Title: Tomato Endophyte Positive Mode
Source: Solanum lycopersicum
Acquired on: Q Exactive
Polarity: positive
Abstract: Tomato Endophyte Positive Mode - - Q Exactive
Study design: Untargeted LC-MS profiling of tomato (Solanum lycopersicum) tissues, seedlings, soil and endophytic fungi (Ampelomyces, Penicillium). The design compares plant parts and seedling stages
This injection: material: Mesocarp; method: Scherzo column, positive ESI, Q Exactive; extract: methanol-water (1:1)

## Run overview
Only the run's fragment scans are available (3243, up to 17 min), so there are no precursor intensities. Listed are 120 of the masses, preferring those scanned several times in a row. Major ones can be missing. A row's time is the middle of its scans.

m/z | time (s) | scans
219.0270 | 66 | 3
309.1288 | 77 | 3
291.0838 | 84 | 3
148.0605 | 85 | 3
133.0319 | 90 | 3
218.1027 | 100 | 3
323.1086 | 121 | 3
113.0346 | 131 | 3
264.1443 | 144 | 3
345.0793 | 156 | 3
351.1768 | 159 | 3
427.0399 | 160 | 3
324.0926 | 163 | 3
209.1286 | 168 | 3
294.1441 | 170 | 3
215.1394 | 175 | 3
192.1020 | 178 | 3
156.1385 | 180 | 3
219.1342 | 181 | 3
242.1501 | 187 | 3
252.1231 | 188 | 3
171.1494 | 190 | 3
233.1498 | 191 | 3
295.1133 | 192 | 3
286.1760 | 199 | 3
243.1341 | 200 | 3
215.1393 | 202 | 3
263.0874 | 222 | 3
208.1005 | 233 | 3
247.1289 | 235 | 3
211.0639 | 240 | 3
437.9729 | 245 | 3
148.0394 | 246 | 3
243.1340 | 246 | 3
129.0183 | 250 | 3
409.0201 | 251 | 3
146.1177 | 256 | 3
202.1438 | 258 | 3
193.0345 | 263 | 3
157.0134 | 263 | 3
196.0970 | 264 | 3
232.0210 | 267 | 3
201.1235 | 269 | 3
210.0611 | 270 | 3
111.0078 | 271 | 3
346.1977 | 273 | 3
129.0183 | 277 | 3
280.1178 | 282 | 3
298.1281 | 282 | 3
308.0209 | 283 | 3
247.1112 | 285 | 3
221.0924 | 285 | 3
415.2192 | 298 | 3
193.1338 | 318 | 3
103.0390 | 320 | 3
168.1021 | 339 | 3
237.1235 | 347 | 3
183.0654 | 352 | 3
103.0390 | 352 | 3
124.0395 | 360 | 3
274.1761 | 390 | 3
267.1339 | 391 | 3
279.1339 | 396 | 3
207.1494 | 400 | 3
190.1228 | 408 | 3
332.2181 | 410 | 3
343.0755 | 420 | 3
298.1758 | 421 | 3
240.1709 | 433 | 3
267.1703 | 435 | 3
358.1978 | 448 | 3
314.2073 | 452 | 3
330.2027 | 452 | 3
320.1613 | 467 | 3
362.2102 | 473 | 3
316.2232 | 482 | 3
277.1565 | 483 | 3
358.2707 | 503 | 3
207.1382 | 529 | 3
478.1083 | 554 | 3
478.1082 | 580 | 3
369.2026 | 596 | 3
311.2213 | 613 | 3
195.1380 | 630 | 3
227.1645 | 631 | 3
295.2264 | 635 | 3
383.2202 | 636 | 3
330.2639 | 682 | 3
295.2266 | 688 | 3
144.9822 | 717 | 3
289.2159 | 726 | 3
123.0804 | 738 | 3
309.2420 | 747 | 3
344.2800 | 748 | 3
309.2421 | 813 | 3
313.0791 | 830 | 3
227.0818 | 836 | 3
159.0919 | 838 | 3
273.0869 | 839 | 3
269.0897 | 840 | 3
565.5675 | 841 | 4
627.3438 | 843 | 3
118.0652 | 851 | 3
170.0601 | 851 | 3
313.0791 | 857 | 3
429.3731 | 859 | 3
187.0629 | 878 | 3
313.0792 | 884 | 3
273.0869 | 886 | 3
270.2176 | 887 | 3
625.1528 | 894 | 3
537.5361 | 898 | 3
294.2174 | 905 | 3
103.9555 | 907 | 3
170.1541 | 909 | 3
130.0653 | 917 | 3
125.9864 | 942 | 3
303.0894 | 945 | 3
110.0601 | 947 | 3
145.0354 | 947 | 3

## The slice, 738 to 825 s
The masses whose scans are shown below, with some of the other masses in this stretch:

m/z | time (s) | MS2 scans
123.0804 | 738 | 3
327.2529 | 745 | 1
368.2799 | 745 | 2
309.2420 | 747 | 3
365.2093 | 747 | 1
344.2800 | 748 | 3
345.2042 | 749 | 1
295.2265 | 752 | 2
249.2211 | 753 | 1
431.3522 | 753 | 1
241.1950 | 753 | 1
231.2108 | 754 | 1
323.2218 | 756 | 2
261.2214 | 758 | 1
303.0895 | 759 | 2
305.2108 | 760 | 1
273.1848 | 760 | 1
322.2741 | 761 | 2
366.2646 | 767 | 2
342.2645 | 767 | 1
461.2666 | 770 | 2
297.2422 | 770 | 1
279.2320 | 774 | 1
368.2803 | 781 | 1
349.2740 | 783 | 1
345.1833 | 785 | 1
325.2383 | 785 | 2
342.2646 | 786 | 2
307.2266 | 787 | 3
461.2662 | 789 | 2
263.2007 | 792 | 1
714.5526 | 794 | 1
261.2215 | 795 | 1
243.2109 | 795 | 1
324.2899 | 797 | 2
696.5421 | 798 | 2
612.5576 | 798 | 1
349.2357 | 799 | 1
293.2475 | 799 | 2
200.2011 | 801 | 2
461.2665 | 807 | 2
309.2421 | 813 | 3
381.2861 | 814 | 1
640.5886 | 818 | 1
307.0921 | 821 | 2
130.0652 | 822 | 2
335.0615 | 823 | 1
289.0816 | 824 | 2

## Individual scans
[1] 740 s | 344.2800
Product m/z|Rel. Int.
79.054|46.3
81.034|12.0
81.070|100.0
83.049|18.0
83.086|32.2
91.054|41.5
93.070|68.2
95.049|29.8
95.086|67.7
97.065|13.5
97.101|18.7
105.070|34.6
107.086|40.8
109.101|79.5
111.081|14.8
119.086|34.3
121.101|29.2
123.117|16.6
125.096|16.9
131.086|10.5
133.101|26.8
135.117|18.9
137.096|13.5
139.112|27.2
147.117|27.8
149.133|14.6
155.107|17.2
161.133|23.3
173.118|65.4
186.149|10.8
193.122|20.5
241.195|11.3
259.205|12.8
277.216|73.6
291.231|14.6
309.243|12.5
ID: Likely formula C19H34O4 ([M+NH4]+, ion C19H38NO4+). (p = 0.97).
Fragment ions:
79.054 C6H7+
81.034 C5H5O+
81.070 C6H9+
83.049 C5H7O+
83.086 C6H11+
91.054 C7H7+
93.070 C7H9+
95.049 C6H7O+
95.086 C7H11+
97.065 C6H9O+
97.101 C7H13+
105.070 C8H9+
107.086 C8H11+
109.101 C8H13+
111.081 C7H11O+
119.086 C9H11+
121.101 C9H13+
123.117 C9H15+
125.096 C8H13O+
131.086 C10H11+
133.101 C10H13+
135.117 C10H15+
137.096 C9H13O+
139.112 C9H15O+
147.117 C11H15+
149.133 C11H17+
155.107 C9H15O2+
161.133 C12H17+
173.118 C9H17O3+
186.149 C10H20NO2+
241.195 C18H25+
259.205 C18H27O+
277.216 C18H29O2+
291.231 C19H31O2+
309.243 C19H33O3+

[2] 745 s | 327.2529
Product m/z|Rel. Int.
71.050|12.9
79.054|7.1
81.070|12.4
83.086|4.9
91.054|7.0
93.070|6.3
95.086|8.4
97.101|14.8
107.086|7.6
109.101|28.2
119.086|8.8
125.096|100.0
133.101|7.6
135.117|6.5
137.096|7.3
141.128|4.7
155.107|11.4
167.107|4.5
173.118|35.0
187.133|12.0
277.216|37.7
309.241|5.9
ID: Comes out with scan 1, and the two masses fit one molecule, C19H34O4, as [M+NH4]+ there and [M+H]+ here. Tentatively the lipid FA 18:2;O2 methyl ester (C19H34O4, [M+H]+). (p = 0.51).
Fragment ions:
71.050 C4H7O+
79.054 C6H7+
81.070 C6H9+
83.086 C6H11+
91.054 C7H7+
93.070 C7H9+
95.086 C7H11+
97.101 C7H13+
107.086 C8H11+
109.101 C8H13+
119.086 C9H11+
125.096 C8H13O+
133.101 C10H13+
135.117 C10H15+
137.096 C9H13O+
141.128 C9H17O+
155.107 C9H15O2+
167.107 C10H15O2+
173.118 C9H17O3+
187.133 C10H19O3+
277.216 C18H29O2+
309.241 C19H33O3+

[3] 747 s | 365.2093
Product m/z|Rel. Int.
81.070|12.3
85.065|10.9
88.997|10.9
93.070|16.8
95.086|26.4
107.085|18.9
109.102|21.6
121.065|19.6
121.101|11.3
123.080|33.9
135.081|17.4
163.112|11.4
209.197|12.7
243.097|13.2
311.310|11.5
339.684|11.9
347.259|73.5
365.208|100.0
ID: Comes out with scan 2, and the two masses fit one molecule, C19H34O4, as [M+H]+ there and [M+K]+ here. So this ion is probably C19H34KO4+.
Fragment ions:
81.070 C6H9+
85.065 C5H9O+
93.070 C7H9+
95.086 C7H11+
107.085 C8H11+
109.102 C8H13+
121.065 C8H9O+
121.101 C9H13+
123.080 C8H11O+
135.081 C9H11O+
163.112 C11H15O+
365.208 C19H34KO4+ precursor

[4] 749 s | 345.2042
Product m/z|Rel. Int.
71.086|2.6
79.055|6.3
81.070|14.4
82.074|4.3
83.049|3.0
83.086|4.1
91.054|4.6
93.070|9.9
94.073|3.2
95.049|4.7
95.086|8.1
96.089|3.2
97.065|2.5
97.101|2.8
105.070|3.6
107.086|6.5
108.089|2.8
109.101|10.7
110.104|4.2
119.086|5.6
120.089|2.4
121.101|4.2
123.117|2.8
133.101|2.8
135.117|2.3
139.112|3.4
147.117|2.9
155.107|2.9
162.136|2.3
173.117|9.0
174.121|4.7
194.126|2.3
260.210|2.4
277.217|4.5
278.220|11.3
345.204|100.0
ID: Tentative composition C19H30NaO4+. (p = 0.63).
Fragment ions:
71.086 C5H11+
79.055 C6H7+
81.070 C6H9+
83.049 C5H7O+
83.086 C6H11+
91.054 C7H7+
93.070 C7H9+
95.049 C6H7O+
95.086 C7H11+
97.065 C6H9O+
97.101 C7H13+
105.070 C8H9+
107.086 C8H11+
109.101 C8H13+
119.086 C9H11+
121.101 C9H13+
123.117 C9H15+
133.101 C10H13+
135.117 C10H15+
139.112 C9H15O+
147.117 C11H15+
155.107 C9H15O2+
173.117 C9H17O3+
277.217 C18H29O2+
345.204 C19H30NaO4+ precursor

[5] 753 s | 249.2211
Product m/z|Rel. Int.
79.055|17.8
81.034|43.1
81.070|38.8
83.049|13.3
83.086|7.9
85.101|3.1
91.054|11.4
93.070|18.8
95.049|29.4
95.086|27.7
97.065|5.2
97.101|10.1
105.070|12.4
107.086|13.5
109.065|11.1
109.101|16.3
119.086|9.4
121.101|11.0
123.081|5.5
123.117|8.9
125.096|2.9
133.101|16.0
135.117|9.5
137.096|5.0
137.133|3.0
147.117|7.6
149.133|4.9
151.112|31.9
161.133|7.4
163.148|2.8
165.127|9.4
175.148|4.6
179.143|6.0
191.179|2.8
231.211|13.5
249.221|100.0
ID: The ion is C17H29O+. (p = 0.98).
Fragment ions:
79.055 C6H7+
81.034 C5H5O+
81.070 C6H9+
83.049 C5H7O+
83.086 C6H11+
85.101 C6H13+
91.054 C7H7+
93.070 C7H9+
95.049 C6H7O+
95.086 C7H11+
97.065 C6H9O+
97.101 C7H13+
105.070 C8H9+
107.086 C8H11+
109.065 C7H9O+
109.101 C8H13+
119.086 C9H11+
121.101 C9H13+
123.081 C8H11O+
123.117 C9H15+
125.096 C8H13O+
133.101 C10H13+
135.117 C10H15+
137.096 C9H13O+
137.133 C10H17+
147.117 C11H15+
149.133 C11H17+
151.112 C10H15O+
161.133 C12H17+
163.148 C12H19+
165.127 C11H17O+
175.148 C13H19+
179.143 C12H19O+
191.179 C14H23+
231.211 C17H27+
249.221 C17H29O+ precursor

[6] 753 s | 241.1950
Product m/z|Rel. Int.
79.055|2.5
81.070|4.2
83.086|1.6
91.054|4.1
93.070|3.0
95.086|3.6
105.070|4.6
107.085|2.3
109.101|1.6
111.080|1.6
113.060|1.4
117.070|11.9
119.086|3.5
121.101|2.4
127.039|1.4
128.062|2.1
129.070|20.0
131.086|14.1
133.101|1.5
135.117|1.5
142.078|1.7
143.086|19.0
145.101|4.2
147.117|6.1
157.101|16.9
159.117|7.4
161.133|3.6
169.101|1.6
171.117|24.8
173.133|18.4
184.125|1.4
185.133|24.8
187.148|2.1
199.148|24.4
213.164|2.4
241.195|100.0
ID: The ion is C18H25+. (p = 0.99).
Fragment ions:
79.055 C6H7+
81.070 C6H9+
83.086 C6H11+
91.054 C7H7+
93.070 C7H9+
95.086 C7H11+
105.070 C8H9+
107.085 C8H11+
109.101 C8H13+
117.070 C9H9+
119.086 C9H11+
121.101 C9H13+
129.070 C10H9+
131.086 C10H11+
133.101 C10H13+
135.117 C10H15+
143.086 C11H11+
145.101 C11H13+
147.117 C11H15+
157.101 C12H13+
159.117 C12H15+
161.133 C12H17+
169.101 C13H13+
171.117 C13H15+
173.133 C13H17+
185.133 C14H17+
187.148 C14H19+
199.148 C15H19+
213.164 C16H21+
241.195 C18H25+ precursor

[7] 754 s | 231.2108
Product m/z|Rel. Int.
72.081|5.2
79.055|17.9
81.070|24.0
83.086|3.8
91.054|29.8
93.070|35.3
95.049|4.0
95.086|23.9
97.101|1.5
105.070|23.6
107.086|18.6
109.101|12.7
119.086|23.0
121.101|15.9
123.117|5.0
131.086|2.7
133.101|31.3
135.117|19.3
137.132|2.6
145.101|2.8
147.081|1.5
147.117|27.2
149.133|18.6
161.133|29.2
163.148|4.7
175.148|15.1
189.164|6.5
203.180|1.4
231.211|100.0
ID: The ion is C17H27+. (p = 1.00).
Fragment ions:
79.055 C6H7+
81.070 C6H9+
83.086 C6H11+
91.054 C7H7+
93.070 C7H9+
95.086 C7H11+
97.101 C7H13+
105.070 C8H9+
107.086 C8H11+
109.101 C8H13+
119.086 C9H11+
121.101 C9H13+
123.117 C9H15+
131.086 C10H11+
133.101 C10H13+
135.117 C10H15+
137.132 C10H17+
145.101 C11H13+
147.117 C11H15+
149.133 C11H17+
161.133 C12H17+
163.148 C12H19+
175.148 C13H19+
189.164 C14H21+
203.180 C15H23+
231.211 C17H27+ precursor

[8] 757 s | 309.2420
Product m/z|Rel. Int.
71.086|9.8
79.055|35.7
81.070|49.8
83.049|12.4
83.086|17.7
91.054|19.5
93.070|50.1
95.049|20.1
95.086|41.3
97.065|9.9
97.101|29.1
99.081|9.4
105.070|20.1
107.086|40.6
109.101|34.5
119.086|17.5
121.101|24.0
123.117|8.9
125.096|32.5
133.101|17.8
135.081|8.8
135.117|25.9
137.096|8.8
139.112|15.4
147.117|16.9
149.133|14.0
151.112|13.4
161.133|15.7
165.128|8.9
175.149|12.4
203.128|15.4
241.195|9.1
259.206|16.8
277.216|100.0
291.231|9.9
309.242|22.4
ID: Comes out with scan 2, and together they fit one molecule, C19H34O4, as [M+H]+ there and [M+H-H2O]+ here. So this ion is probably C19H33O3+.
Fragment ions:
71.086 C5H11+
79.055 C6H7+
81.070 C6H9+
83.049 C5H7O+
83.086 C6H11+
91.054 C7H7+
93.070 C7H9+
95.049 C6H7O+
95.086 C7H11+
97.065 C6H9O+
97.101 C7H13+
99.081 C6H11O+
105.070 C8H9+
107.086 C8H11+
109.101 C8H13+
119.086 C9H11+
121.101 C9H13+
123.117 C9H15+
125.096 C8H13O+
133.101 C10H13+
135.081 C9H11O+
135.117 C10H15+
137.096 C9H13O+
139.112 C9H15O+
147.117 C11H15+
149.133 C11H17+
151.112 C10H15O+
161.133 C12H17+
165.128 C11H17O+
175.149 C13H19+
259.206 C18H27O+
277.216 C18H29O2+
291.231 C19H31O2+
309.242 C19H33O3+ precursor

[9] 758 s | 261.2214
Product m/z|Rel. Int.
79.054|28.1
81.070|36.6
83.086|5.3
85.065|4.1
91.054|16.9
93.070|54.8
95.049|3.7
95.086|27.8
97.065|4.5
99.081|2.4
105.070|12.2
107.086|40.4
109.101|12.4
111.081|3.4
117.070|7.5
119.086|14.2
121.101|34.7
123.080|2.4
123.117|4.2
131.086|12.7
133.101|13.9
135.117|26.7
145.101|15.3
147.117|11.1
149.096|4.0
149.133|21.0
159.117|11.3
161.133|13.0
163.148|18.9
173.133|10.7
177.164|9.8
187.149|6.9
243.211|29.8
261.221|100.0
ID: The ion is C18H29O+. (p = 1.00).
Fragment ions:
79.054 C6H7+
81.070 C6H9+
83.086 C6H11+
85.065 C5H9O+
91.054 C7H7+
93.070 C7H9+
95.049 C6H7O+
95.086 C7H11+
97.065 C6H9O+
99.081 C6H11O+
105.070 C8H9+
107.086 C8H11+
109.101 C8H13+
111.081 C7H11O+
117.070 C9H9+
119.086 C9H11+
121.101 C9H13+
123.080 C8H11O+
123.117 C9H15+
131.086 C10H11+
133.101 C10H13+
135.117 C10H15+
145.101 C11H13+
147.117 C11H15+
149.096 C10H13O+
149.133 C11H17+
159.117 C12H15+
161.133 C12H17+
163.148 C12H19+
173.133 C13H17+
177.164 C13H21+
187.149 C14H19+
243.211 C18H27+
261.221 C18H29O+ precursor

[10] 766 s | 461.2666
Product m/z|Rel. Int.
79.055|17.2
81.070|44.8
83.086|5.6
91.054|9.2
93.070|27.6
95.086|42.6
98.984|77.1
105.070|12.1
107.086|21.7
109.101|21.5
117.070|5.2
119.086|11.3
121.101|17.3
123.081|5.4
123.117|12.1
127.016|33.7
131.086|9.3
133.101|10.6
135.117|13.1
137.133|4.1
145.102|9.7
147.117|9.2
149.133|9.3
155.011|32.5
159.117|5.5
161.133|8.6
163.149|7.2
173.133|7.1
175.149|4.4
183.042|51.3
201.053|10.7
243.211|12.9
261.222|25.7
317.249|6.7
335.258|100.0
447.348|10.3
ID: Likely formula C23H41O7P ([M+H]+, ion C23H42O7P+). (p = 0.99).
Fragment ions:
79.055 C6H7+
81.070 C6H9+
83.086 C6H11+
91.054 C7H7+
93.070 C7H9+
95.086 C7H11+
98.984 H4O4P+
105.070 C8H9+
107.086 C8H11+
109.101 C8H13+
117.070 C9H9+
119.086 C9H11+
121.101 C9H13+
123.081 C8H11O+
123.117 C9H15+
127.016 C2H8O4P+
131.086 C10H11+
133.101 C10H13+
135.117 C10H15+
137.133 C10H17+
145.102 C11H13+
147.117 C11H15+
149.133 C11H17+
155.011 C3H8O5P+
159.117 C12H15+
161.133 C12H17+
163.149 C12H19+
173.133 C13H17+
175.149 C13H19+
183.042 C5H12O5P+
201.053 C5H14O6P+
243.211 C18H27+
261.222 C18H29O+
317.249 C21H33O2+
335.258 C21H35O3+
Structure candidates for C23H41O7P [M+H]+, most likely first:
CCC=CCC=CCC=CCCCCCCCC(=O)OCC(O)COP(=O)(O)OCC (0.43)
CCC=CCC=CCC=CCCCCCCCC(=O)OC(CO)COP(=O)(O)OCC (in silico) (0.04)
not listed (0.53)

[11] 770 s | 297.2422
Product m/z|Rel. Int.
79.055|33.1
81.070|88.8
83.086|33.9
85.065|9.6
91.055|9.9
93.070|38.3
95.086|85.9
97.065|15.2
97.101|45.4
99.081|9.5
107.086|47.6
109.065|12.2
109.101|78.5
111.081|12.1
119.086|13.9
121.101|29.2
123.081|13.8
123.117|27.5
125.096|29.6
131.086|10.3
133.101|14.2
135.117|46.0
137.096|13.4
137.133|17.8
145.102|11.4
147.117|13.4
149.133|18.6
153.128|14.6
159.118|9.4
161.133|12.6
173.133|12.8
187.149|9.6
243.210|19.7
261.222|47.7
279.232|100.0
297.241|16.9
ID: The ion is C18H33O3+. (p = 1.00).
Fragment ions:
79.055 C6H7+
81.070 C6H9+
83.086 C6H11+
85.065 C5H9O+
91.055 C7H7+
93.070 C7H9+
95.086 C7H11+
97.065 C6H9O+
97.101 C7H13+
99.081 C6H11O+
107.086 C8H11+
109.065 C7H9O+
109.101 C8H13+
111.081 C7H11O+
119.086 C9H11+
121.101 C9H13+
123.081 C8H11O+
123.117 C9H15+
125.096 C8H13O+
131.086 C10H11+
133.101 C10H13+
135.117 C10H15+
137.096 C9H13O+
137.133 C10H17+
145.102 C11H13+
147.117 C11H15+
149.133 C11H17+
153.128 C10H17O+
159.118 C12H15+
161.133 C12H17+
261.222 C18H29O+
279.232 C18H31O2+
297.241 C18H33O3+ precursor

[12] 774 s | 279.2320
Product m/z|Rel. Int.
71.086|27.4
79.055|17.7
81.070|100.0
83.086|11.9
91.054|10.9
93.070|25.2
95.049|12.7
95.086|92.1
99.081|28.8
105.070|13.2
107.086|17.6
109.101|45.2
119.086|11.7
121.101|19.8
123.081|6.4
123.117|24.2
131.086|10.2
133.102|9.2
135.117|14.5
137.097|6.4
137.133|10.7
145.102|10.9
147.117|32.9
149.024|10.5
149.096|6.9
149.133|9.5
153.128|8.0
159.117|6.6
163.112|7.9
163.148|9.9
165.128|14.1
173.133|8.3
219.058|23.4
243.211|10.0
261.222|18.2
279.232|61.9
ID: The ion is C18H31O2+. (p = 1.00).
Fragment ions:
71.086 C5H11+
79.055 C6H7+
81.070 C6H9+
83.086 C6H11+
91.054 C7H7+
93.070 C7H9+
95.049 C6H7O+
95.086 C7H11+
99.081 C6H11O+
105.070 C8H9+
107.086 C8H11+
109.101 C8H13+
119.086 C9H11+
121.101 C9H13+
123.081 C8H11O+
123.117 C9H15+
131.086 C10H11+
133.102 C10H13+
135.117 C10H15+
137.097 C9H13O+
137.133 C10H17+
145.102 C11H13+
147.117 C11H15+
149.096 C10H13O+
149.133 C11H17+
153.128 C10H17O+
163.112 C11H15O+
163.148 C12H19+
165.128 C11H17O+
243.211 C18H27+
261.222 C18H29O+
279.232 C18H31O2+ precursor

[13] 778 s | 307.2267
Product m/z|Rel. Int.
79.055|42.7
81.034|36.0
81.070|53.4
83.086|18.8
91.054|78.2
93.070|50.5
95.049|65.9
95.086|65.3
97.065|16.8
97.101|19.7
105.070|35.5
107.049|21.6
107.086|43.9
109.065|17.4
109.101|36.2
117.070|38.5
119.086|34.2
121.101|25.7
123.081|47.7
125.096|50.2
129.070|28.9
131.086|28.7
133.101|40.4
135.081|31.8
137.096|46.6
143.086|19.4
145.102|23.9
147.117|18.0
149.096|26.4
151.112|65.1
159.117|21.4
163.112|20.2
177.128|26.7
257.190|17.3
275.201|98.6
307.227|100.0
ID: The ion is C19H31O3+. (p = 1.00).
Fragment ions:
79.055 C6H7+
81.034 C5H5O+
81.070 C6H9+
83.086 C6H11+
91.054 C7H7+
93.070 C7H9+
95.049 C6H7O+
95.086 C7H11+
97.065 C6H9O+
97.101 C7H13+
105.070 C8H9+
107.049 C7H7O+
107.086 C8H11+
109.065 C7H9O+
109.101 C8H13+
117.070 C9H9+
119.086 C9H11+
121.101 C9H13+
123.081 C8H11O+
125.096 C8H13O+
129.070 C10H9+
131.086 C10H11+
133.101 C10H13+
135.081 C9H11O+
137.096 C9H13O+
143.086 C11H11+
145.102 C11H13+
147.117 C11H15+
149.096 C10H13O+
151.112 C10H15O+
159.117 C12H15+
163.112 C11H15O+
177.128 C12H17O+
257.190 C18H25O+
275.201 C18H27O2+
307.227 C19H31O3+ precursor

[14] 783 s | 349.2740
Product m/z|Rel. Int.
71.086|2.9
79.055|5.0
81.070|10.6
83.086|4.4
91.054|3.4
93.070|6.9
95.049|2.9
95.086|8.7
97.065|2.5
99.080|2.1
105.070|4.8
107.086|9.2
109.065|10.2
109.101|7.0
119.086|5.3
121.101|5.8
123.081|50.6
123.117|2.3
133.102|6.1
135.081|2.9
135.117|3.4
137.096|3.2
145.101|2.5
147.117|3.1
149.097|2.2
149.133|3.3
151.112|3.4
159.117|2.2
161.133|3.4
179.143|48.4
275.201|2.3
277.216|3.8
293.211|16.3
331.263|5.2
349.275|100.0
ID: The ion is C22H37O3+. (p = 0.97).
Fragment ions:
71.086 C5H11+
79.055 C6H7+
81.070 C6H9+
83.086 C6H11+
91.054 C7H7+
93.070 C7H9+
95.049 C6H7O+
95.086 C7H11+
97.065 C6H9O+
99.080 C6H11O+
105.070 C8H9+
107.086 C8H11+
109.065 C7H9O+
109.101 C8H13+
119.086 C9H11+
121.101 C9H13+
123.081 C8H11O+
123.117 C9H15+
133.102 C10H13+
135.081 C9H11O+
135.117 C10H15+
137.096 C9H13O+
145.101 C11H13+
147.117 C11H15+
149.097 C10H13O+
149.133 C11H17+
151.112 C10H15O+
159.117 C12H15+
161.133 C12H17+
179.143 C12H19O+
275.201 C18H27O2+
277.216 C18H29O2+
293.211 C18H29O3+
331.263 C22H35O2+
349.275 C22H37O3+ precursor
Structure candidates for C22H36O3 [M+H]+, most likely first:
12,15-Epoxy-13,14-dimethyleicosa-10,12,14-trienoic acid, CCCCCc1oc(C=CCCCCCCCCC(=O)O)c(C)c1C (0.38)
not listed (0.62)

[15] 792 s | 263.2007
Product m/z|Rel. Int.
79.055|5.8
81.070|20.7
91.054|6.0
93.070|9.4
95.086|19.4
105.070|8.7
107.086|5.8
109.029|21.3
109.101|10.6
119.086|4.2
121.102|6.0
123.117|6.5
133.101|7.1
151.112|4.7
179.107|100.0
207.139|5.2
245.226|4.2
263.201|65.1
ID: The ion is C17H27O2+. (p = 1.00).
Fragment ions:
79.055 C6H7+
81.070 C6H9+
91.054 C7H7+
93.070 C7H9+
95.086 C7H11+
105.070 C8H9+
107.086 C8H11+
109.029 C6H5O2+
109.101 C8H13+
119.086 C9H11+
121.102 C9H13+
123.117 C9H15+
133.101 C10H13+
151.112 C10H15O+
179.107 C11H15O2+
207.139 C13H19O2+
263.201 C17H27O2+ precursor

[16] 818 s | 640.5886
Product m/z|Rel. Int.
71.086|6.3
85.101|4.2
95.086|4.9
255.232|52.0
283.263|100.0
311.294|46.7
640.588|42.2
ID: Tentative composition C39H78NO5+.
Fragment ions:
71.086 C5H11+
85.101 C6H13+
95.086 C7H11+
255.232 C16H31O2+
283.263 C18H35O2+
311.294 C20H39O2+
640.588 C39H78NO5+ precursor

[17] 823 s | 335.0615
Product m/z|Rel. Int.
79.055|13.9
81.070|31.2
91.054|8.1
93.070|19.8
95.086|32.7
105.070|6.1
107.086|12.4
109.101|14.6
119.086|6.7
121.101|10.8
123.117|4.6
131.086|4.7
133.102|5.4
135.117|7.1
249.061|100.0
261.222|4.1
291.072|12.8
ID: Mass differences fit CO2 to 291.072, C3H2O3 to 249.061. Candidate ion formulas, none certain: C12H15O11+ 0.65; C16H16ClN2O2S+ 0.30. Under C12H15O11+: fragments: 291.072 C11H15O9+, 249.061 C9H13O8+, 107.086 C8H11+, 105.070 C8H9+, 95.086 C7H11+, 93.070 C7H9+, 91.054 C7H7+, 81.070 C6H9+, 79.055 C6H7+. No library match.

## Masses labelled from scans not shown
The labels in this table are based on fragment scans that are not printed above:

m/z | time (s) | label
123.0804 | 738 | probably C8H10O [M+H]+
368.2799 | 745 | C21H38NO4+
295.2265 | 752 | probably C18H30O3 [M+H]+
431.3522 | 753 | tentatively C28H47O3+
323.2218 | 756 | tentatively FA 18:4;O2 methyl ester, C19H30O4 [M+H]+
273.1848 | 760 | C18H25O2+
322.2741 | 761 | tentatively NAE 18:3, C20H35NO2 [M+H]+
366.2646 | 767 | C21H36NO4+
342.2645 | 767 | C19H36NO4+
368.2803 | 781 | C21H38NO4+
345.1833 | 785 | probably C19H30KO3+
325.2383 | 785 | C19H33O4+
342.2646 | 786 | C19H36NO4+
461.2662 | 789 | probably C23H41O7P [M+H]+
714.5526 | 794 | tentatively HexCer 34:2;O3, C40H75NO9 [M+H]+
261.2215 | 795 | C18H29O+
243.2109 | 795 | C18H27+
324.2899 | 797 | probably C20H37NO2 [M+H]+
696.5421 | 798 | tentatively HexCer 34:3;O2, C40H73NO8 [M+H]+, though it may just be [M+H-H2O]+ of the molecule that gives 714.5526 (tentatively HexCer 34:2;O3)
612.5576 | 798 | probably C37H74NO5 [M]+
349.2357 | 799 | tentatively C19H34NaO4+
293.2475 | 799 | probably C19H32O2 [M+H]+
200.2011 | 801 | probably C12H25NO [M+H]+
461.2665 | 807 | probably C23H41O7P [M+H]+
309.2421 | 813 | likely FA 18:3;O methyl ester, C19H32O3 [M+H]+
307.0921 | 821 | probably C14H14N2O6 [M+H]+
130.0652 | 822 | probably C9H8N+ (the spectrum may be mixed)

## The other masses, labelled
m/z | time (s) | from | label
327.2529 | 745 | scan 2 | tentatively FA 18:2;O2 methyl ester, C19H34O4 [M+H]+
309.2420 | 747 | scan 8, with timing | probably [M+H-H2O]+ of the molecule that gives 327.2529 (tentatively FA 18:2;O2 methyl ester)
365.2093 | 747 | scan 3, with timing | probably [M+K]+ of the molecule that gives 327.2529 (tentatively FA 18:2;O2 methyl ester)
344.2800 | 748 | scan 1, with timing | probably [M+NH4]+ of the molecule that gives 327.2529 (tentatively FA 18:2;O2 methyl ester)
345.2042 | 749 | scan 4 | tentatively C19H30NaO4+
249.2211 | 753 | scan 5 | C17H29O+
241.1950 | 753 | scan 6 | C18H25+
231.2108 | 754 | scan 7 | C17H27+
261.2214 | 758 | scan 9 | C18H29O+
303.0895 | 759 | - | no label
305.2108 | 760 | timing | probably [M+H-H2O]+ of the molecule that gives 323.2218 (tentatively FA 18:4;O2 methyl ester)
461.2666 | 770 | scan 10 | probably C23H41O7P [M+H]+
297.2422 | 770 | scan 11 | C18H33O3+
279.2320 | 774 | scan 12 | C18H31O2+
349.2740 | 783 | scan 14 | C22H37O3+
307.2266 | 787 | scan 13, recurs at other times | C19H31O3+ (perhaps background, or a peak's tail)
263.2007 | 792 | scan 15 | C17H27O2+
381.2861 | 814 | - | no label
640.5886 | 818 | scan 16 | tentatively C39H78NO5+
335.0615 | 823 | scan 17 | no label
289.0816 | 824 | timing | probably [M+H-H2O]+ of the molecule that gives 307.0921 (C14H14N2O6)

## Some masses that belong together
- At 745 s, 4 masses probably come from one molecule, tentatively FA 18:2;O2 methyl ester (C19H34O4): 327.2529 [M+H]+, 344.2800 [M+NH4]+, 365.2093 [M+K]+ and 309.2420 [M+H-H2O]+.
- At 756 s, 2 masses probably come from one molecule, tentatively FA 18:4;O2 methyl ester (C19H30O4): 323.2218 [M+H]+ and 305.2108 [M+H-H2O]+.
- At 821 s, 2 masses probably come from one molecule, C14H14N2O6: 307.0921 [M+H]+ and 289.0816 [M+H-H2O]+.